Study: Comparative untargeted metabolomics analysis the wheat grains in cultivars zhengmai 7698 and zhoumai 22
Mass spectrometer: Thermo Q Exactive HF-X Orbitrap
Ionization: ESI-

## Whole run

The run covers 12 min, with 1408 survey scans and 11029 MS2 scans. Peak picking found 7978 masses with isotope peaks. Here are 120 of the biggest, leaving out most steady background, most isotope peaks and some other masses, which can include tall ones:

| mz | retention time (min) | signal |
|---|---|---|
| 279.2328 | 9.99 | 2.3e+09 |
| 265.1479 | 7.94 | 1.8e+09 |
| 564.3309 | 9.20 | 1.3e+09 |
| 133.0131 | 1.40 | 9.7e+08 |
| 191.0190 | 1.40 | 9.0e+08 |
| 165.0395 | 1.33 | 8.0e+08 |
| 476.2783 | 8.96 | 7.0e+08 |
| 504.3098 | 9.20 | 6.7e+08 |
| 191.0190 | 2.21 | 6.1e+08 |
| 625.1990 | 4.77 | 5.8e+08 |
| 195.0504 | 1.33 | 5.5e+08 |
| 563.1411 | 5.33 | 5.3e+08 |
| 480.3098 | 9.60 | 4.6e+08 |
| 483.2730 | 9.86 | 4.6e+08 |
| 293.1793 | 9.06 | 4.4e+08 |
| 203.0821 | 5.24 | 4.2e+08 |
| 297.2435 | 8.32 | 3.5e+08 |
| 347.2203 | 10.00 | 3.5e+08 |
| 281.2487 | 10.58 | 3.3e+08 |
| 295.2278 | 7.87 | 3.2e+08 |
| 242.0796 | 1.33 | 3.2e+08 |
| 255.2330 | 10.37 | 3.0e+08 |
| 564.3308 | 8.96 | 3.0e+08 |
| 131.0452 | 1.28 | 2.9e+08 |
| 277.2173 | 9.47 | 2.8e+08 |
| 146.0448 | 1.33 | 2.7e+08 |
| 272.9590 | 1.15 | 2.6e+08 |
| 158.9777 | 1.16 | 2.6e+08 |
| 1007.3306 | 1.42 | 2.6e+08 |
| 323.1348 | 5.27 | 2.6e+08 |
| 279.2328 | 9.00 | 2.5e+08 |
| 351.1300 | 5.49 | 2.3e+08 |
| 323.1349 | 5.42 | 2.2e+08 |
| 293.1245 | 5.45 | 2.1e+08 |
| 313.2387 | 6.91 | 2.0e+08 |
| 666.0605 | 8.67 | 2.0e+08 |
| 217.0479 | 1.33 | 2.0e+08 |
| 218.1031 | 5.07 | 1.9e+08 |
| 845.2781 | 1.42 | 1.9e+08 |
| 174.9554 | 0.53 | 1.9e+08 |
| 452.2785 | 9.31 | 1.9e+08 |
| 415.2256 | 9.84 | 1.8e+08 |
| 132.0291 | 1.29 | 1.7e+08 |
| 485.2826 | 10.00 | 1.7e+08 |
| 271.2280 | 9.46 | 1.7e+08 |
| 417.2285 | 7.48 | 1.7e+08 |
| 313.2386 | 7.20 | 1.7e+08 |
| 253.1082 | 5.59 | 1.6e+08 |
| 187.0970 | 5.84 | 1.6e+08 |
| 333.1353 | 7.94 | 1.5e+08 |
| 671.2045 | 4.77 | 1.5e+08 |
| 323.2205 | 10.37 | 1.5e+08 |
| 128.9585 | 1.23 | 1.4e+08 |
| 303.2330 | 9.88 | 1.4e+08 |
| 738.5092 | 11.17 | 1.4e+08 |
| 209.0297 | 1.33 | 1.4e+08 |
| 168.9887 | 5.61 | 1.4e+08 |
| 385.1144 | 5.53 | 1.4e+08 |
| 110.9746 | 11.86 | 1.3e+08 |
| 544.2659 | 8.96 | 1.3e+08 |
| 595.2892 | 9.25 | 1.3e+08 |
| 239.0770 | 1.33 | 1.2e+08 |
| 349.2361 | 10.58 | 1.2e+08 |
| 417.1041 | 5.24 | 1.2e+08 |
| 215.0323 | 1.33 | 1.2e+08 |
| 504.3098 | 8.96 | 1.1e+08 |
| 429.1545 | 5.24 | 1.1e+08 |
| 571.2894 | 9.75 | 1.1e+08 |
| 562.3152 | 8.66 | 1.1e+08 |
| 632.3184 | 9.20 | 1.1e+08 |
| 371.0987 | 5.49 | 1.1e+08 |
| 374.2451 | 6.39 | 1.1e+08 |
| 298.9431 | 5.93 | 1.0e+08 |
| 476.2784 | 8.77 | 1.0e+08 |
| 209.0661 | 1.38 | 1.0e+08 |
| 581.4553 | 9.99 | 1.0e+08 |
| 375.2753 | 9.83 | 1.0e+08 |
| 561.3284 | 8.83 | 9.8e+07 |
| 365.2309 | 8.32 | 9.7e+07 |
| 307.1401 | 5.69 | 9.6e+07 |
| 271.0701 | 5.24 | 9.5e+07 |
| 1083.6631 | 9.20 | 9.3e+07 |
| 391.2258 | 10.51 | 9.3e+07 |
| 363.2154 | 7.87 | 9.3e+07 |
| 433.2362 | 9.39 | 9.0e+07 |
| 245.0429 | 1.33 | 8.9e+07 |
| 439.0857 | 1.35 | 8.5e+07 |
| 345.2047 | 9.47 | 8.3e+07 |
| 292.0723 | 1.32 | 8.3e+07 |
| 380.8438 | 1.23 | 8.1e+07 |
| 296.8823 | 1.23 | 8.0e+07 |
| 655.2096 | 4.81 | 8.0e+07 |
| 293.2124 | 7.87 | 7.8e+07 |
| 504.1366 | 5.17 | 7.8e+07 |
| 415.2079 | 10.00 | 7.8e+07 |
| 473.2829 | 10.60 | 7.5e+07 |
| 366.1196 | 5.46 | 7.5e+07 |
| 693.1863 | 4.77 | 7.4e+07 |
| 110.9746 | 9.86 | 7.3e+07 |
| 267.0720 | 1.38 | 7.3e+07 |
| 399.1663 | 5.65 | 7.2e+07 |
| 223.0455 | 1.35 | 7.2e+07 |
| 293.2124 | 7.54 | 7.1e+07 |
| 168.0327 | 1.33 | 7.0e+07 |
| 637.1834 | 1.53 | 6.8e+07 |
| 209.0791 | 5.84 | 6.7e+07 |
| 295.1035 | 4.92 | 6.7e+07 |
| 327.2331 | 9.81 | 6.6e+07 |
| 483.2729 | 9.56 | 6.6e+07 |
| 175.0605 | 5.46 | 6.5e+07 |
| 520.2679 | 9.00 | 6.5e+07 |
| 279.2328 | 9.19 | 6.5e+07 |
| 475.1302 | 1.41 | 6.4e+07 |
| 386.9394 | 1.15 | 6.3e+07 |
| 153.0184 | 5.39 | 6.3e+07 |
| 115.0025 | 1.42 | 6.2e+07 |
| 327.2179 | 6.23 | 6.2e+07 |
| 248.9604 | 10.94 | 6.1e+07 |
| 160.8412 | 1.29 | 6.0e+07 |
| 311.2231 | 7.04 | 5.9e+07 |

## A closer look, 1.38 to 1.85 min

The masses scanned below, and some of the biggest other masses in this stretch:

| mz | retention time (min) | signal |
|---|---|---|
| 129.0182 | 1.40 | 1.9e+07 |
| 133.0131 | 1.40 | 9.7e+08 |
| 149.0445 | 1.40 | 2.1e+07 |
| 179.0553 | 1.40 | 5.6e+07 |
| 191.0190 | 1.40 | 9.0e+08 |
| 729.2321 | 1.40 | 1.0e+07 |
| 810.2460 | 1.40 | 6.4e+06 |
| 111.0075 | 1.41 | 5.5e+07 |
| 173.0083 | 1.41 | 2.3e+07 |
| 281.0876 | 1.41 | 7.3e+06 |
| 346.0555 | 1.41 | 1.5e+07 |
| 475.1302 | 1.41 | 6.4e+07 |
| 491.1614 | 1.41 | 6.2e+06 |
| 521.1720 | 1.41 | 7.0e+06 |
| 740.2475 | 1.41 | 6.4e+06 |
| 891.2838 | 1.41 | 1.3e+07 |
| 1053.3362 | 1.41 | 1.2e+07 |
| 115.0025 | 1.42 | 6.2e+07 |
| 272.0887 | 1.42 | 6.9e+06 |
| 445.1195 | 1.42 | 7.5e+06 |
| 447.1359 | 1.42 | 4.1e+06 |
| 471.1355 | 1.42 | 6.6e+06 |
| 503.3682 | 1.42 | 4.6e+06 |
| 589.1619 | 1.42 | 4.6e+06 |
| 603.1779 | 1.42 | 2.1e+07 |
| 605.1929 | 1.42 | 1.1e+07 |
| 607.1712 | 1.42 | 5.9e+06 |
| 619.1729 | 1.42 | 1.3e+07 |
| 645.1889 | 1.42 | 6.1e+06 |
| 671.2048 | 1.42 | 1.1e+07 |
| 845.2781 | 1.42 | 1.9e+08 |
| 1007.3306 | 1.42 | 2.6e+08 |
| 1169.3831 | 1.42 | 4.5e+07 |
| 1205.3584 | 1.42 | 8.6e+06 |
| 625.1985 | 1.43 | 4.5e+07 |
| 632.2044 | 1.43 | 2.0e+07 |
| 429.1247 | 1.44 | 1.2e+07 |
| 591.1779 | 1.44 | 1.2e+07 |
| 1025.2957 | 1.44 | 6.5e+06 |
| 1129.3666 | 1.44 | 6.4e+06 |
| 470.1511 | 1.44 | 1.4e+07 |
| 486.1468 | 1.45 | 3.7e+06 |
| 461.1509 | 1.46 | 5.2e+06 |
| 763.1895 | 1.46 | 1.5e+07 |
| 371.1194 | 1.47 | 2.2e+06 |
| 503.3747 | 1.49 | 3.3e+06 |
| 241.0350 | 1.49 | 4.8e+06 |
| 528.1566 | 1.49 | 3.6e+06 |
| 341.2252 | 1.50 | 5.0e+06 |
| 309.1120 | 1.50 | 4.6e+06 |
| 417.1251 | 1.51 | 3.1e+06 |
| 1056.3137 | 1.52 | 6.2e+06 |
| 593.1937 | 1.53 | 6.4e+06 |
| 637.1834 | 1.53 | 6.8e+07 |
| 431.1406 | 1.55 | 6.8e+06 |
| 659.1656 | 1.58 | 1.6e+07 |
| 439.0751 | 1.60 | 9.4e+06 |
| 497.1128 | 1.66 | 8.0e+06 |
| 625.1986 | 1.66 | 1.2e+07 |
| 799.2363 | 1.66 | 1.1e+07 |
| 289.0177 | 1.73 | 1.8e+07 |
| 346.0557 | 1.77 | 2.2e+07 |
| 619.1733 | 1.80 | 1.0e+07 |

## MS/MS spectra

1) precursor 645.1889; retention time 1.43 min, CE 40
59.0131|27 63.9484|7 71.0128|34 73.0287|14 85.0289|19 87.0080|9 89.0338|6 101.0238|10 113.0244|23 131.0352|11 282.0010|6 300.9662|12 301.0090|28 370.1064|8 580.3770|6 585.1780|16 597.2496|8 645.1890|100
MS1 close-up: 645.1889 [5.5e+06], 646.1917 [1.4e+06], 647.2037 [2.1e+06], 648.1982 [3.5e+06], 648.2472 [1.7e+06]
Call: No annotation.

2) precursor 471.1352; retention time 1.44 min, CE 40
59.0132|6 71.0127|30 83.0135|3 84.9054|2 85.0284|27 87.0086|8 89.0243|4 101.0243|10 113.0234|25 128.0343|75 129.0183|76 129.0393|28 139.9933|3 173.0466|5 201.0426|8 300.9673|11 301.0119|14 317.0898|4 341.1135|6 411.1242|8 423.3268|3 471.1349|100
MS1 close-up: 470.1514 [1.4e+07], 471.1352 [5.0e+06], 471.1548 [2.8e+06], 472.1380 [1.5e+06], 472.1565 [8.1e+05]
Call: Likely formula C17H28O15 ([M-H]-, ion C17H27O15-). Confidence 0.73.
Peak formulas, by exact mass:
  59.0132 C2H3O2-
  71.0127 C3H3O2-
  83.0135 C4H3O2-
  85.0284 C4H5O2-
  87.0086 C3H3O3-
  89.0243 C3H5O3-
  101.0243 C4H5O3-
  113.0234 C5H5O3-
  129.0183 C5H5O4-
  471.1349 precursor

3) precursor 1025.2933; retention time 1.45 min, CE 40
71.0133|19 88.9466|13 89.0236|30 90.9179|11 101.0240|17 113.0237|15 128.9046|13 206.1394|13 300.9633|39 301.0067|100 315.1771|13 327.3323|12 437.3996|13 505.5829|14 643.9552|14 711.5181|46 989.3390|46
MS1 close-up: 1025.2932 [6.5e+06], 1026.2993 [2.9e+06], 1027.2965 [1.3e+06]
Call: Not annotated.

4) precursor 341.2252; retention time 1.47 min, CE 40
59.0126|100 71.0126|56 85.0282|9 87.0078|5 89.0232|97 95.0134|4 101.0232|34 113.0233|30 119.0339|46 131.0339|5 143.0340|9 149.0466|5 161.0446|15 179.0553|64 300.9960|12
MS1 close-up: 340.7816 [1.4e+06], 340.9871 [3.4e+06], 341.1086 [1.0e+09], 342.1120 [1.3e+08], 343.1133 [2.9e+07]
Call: Unknown. The spectrum may be mixed.

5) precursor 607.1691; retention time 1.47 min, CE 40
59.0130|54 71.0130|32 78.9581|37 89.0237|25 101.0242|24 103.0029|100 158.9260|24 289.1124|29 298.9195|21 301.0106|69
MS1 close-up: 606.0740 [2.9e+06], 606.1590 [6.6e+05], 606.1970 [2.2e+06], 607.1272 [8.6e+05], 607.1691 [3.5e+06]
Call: Not annotated.

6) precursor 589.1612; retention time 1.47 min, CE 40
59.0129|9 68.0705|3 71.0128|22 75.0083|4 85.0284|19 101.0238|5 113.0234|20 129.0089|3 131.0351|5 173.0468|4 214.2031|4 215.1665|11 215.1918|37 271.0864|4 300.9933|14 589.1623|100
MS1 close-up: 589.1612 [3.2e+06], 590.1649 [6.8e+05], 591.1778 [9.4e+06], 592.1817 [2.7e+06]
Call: Unknown.

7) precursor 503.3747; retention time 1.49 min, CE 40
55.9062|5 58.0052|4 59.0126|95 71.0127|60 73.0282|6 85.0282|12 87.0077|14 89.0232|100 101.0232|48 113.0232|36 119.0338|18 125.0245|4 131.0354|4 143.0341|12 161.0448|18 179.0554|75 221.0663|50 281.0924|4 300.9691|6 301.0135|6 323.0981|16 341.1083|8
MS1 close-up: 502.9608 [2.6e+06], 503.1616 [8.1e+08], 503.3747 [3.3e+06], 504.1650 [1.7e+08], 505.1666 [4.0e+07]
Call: Unassigned. The spectrum may be mixed.

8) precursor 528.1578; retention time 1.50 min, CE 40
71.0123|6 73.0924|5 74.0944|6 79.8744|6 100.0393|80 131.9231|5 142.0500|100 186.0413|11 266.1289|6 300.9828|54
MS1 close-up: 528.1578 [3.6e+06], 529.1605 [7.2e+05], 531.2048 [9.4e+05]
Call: Unknown.

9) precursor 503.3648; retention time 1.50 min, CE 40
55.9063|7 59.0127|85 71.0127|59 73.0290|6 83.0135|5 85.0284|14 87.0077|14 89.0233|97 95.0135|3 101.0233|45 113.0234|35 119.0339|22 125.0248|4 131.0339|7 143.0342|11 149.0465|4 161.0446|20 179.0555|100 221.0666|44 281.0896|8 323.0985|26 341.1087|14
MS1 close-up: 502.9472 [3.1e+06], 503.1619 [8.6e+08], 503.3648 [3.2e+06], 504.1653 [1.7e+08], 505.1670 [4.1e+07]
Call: No annotation. The spectrum may be mixed.

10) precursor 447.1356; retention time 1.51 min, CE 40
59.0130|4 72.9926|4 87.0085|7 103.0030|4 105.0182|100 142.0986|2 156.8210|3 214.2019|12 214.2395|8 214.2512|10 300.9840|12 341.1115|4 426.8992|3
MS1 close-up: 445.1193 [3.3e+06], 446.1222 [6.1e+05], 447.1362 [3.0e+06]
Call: Tentative composition C15H27O15-. This ion alone may not settle the call. Confidence 0.64.
Peak formulas, by exact mass:
  59.0130 C2H3O2-
  87.0085 C3H3O3-
  103.0030 C3H3O4-
  105.0182 C3H5O4-

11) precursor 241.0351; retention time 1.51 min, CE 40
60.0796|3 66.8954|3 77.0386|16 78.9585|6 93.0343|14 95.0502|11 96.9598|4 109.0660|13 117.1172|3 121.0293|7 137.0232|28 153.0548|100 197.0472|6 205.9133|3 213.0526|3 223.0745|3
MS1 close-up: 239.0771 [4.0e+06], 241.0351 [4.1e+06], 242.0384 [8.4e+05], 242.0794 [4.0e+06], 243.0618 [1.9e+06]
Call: Tentative composition C10H9O7-. Confidence 0.63.
Peak formulas, by exact mass:
  77.0386 C6H5-
  93.0343 C6H5O-
  95.0502 C6H7O-
  109.0660 C7H9O-
  121.0293 C7H5O2-
  137.0232 C7H5O3-
  153.0548 C8H9O3-

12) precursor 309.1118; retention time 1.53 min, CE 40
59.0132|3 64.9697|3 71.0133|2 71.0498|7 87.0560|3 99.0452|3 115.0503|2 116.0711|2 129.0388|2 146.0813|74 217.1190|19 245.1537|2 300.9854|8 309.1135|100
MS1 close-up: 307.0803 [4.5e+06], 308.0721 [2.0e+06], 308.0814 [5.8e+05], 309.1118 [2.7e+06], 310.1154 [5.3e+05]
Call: Unknown.

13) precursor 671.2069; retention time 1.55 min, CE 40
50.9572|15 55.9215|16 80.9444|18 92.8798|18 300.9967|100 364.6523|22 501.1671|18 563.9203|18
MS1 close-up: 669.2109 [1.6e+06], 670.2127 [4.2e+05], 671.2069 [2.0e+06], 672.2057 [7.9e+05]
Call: Tentative composition C26H39O20-. This ion alone may not settle the call.

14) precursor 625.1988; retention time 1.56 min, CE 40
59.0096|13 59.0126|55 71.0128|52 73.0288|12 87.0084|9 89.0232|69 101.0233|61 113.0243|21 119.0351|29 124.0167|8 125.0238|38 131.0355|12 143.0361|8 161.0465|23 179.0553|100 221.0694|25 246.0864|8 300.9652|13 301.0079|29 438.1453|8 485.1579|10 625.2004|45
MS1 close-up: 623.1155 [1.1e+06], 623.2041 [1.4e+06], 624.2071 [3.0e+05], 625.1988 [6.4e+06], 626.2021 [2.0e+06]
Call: [M-H]- of C25H38O18; a weak lead is COc1ccc(OC2OC(COC3OC(COC4OC(CO)C(O)C(O)C4O)C(O)C(O)C3O)C(O)C(O)C2O)cc1O or something close to it. Confidence 0.51.
Peak formulas, by exact mass:
  59.0126 C2H3O2-
  71.0128 C3H3O2-
  73.0288 C3H5O2-
  87.0084 C3H3O3-
  89.0232 C3H5O3-
  101.0233 C4H5O3-
  113.0243 C5H5O3-
  119.0351 C4H7O4-
  125.0238 C6H5O3-
  179.0553 C6H11O6-
  625.2004 precursor

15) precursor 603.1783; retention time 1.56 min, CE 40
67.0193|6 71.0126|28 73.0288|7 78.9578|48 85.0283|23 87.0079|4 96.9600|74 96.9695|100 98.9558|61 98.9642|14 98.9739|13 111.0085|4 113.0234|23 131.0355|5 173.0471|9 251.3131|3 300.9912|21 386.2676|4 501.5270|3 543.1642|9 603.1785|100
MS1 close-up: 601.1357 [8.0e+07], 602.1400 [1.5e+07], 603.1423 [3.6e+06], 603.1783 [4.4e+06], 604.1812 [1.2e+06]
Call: No annotation.

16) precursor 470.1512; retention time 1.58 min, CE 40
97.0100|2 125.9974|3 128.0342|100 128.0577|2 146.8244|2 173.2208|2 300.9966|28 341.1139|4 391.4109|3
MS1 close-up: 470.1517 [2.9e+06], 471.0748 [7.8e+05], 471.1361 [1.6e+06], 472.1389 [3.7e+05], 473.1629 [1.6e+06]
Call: Tentative composition C17H28NO14-. A better scan would help confirm this. Confidence 0.69.
Peak formulas, by exact mass:
  128.0342 C5H6NO3-
Structure candidates for C17H29NO14 [M-H]-, most likely first:
  NC(CCC(=O)OCC1OC(OC2C(CO)OC(O)C(O)C2O)C(O)C(O)C1O)C(=O)O, p=0.11
  NC(CCC(=O)OCC1OC(OC2(CO)OC(CO)C(O)C2O)C(O)C(O)C1O)C(=O)O, p=0.07
  NC(CCC(=O)OC1C(OC2C(CO)OC(O)C(O)C2O)OC(CO)C(O)C1O)C(=O)O, p=0.03
  NC(CCC(=O)OCC1(OC2OC(CO)C(O)C(O)C2O)OC(CO)C(O)C1O)C(=O)O, p=0.03
  none of these, p=0.76

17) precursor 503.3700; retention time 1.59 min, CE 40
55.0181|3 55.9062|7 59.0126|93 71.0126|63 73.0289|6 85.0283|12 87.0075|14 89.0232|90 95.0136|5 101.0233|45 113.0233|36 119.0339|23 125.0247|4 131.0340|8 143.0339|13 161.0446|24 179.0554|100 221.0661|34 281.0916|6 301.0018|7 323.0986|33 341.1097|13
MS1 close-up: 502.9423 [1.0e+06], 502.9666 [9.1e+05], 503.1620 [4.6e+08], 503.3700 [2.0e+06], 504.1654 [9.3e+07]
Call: No confident match or formula. The spectrum may be mixed.

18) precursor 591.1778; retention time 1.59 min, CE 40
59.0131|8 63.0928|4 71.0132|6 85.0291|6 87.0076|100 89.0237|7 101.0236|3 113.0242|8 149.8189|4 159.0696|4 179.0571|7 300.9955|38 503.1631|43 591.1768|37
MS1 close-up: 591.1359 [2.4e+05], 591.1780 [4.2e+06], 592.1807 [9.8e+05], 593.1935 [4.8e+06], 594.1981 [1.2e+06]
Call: Tentative composition C21H35O19-. Confidence 0.85.
Peak formulas, by exact mass:
  59.0131 C2H3O2-
  71.0132 C3H3O2-
  85.0291 C4H5O2-
  87.0076 C3H3O3-
  89.0237 C3H5O3-
  113.0242 C5H5O3-
  591.1768 precursor

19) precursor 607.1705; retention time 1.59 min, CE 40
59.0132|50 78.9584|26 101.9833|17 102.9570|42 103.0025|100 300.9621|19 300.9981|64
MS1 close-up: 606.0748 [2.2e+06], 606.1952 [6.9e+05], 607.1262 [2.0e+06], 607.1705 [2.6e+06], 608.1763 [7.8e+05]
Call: Unknown.

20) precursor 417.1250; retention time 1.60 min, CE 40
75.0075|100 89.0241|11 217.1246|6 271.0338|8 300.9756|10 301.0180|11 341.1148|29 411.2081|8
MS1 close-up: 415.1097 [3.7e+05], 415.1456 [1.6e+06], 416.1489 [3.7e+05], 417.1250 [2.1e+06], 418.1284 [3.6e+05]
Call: Tentative composition C14H25O14-. A better scan would help confirm this. Confidence 0.70.
Peak formulas, by exact mass:
  75.0075 C2H3O3-
  89.0241 C3H5O3-
  301.0180 C11H9O10-

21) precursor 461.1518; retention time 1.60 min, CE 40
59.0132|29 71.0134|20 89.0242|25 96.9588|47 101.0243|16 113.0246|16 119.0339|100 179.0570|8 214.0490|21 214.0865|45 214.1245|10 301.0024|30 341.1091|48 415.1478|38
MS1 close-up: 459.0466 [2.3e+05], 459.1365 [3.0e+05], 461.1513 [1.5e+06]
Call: Tentative composition C16H29O15-. Confidence 0.74.
Peak formulas, by exact mass:
  59.0132 C2H3O2-
  71.0134 C3H3O2-
  89.0242 C3H5O3-
  101.0243 C4H5O3-
  113.0246 C5H5O3-
  119.0339 C4H7O4-

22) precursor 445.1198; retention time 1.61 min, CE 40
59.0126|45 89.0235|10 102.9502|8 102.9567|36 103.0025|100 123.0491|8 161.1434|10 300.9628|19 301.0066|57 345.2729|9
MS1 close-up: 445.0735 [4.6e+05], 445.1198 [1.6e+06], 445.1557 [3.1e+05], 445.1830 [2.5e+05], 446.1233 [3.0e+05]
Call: Tentative composition C15H25O15-. A better scan would help confirm this. Confidence 0.70.
Peak formulas, by exact mass:
  59.0126 C2H3O2-
  89.0235 C3H5O3-
  103.0025 C3H3O4-

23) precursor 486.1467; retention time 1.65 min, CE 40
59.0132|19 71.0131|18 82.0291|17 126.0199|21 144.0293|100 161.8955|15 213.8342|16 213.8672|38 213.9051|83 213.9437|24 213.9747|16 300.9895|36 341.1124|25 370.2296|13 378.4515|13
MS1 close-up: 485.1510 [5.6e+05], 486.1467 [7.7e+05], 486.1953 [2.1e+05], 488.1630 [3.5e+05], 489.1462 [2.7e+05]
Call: Tentative composition C17H28NO15-.

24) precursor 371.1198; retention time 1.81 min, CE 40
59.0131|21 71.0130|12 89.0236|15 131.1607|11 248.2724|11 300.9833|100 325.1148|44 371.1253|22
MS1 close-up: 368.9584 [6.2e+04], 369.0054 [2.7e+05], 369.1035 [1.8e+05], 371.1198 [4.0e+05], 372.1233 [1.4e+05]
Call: Tentative composition C13H23O12-. Some main peaks are unassigned, so the spectrum may be mixed.

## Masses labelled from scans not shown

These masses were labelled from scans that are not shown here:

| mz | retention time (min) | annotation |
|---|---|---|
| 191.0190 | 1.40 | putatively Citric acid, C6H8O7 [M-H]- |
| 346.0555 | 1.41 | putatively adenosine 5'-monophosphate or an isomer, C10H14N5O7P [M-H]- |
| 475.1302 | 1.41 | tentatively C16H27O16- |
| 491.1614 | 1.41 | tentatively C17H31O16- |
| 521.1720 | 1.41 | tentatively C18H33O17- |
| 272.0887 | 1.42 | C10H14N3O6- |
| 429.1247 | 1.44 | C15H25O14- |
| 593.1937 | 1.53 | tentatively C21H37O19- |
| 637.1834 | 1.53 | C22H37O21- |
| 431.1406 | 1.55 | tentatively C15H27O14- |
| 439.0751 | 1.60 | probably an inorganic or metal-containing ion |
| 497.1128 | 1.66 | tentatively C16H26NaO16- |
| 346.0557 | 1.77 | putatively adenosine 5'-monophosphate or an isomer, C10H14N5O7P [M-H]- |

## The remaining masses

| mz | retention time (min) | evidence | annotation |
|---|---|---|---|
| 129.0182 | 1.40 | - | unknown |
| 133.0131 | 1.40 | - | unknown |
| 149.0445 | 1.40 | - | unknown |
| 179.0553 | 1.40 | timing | probably an in-source fragment of the molecule that gives 625.1985 (C25H38O18) |
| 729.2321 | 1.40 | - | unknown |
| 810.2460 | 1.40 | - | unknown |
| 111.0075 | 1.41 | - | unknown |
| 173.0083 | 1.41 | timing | probably [M-H-H2O]- of the molecule that gives 191.0190 (putatively Citric acid) |
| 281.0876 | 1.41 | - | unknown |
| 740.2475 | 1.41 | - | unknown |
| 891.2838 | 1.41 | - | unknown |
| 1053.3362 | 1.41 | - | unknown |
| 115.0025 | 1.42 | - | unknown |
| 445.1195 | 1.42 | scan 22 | tentatively C15H25O15- |
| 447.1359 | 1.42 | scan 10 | tentatively C15H27O15- |
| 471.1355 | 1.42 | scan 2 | probably C17H28O15 [M-H]- |
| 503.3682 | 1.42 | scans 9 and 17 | unknown |
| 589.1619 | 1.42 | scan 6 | unknown |
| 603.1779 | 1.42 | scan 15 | unknown |
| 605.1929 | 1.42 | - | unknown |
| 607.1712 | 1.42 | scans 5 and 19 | unknown |
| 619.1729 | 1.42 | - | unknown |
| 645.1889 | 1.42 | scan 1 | unknown |
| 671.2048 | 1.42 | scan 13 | tentatively C26H39O20- |
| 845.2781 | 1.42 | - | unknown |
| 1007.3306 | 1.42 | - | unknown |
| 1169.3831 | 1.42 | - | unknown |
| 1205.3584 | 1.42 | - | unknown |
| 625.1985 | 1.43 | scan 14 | tentatively COc1ccc(OC2OC(COC3OC(COC4OC(CO)C(O)C(O)C4O)C(O)C(O)C3O)C(O)C(O)C2O)cc1O or an isomer, C25H38O18 [M-H]- |
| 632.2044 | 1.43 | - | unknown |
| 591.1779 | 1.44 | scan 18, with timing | probably [M-H]- of the molecule that gives 637.1834 (C21H36O19) |
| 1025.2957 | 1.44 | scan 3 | unknown |
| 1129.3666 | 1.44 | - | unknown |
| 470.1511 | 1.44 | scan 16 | tentatively C17H28NO14- |
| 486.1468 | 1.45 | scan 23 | tentatively C17H28NO15- |
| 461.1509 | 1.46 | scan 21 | tentatively C16H29O15- |
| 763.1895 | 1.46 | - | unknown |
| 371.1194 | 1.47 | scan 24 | tentatively C13H23O12- (the spectrum may be mixed) |
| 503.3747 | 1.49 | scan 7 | unknown |
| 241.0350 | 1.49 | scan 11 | tentatively C10H9O7- |
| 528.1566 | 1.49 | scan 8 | unknown |
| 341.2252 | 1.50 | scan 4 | unknown |
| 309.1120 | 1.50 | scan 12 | unknown |
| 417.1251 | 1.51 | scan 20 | tentatively C14H25O14- |
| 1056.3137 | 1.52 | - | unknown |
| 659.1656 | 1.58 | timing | probably [M-H+HCOONa]- of the molecule that gives 637.1834 (C21H36O19) |
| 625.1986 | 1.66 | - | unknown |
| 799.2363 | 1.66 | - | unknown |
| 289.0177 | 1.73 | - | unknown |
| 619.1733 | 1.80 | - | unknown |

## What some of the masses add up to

- At 1.40 min, 2 masses probably come from one molecule, putatively Citric acid (C6H8O7): 191.0190 [M-H]- and 173.0083 [M-H-H2O]-.
- At 1.43 min, 2 masses probably come from one molecule, tentatively COc1ccc(OC2OC(COC3OC(COC4OC(CO)C(O)C(O)C4O)C(O)C(O)C3O)C(O)C(O)C2O)cc1O or an isomer (C25H38O18): 625.1985 [M-H]- and 179.0553 fragment.
- At 1.53 min, 3 masses probably come from one molecule, C21H36O19: 637.1834 [M+HCOO]-, 591.1779 [M-H]- and 659.1656 [M-H+HCOONa]-.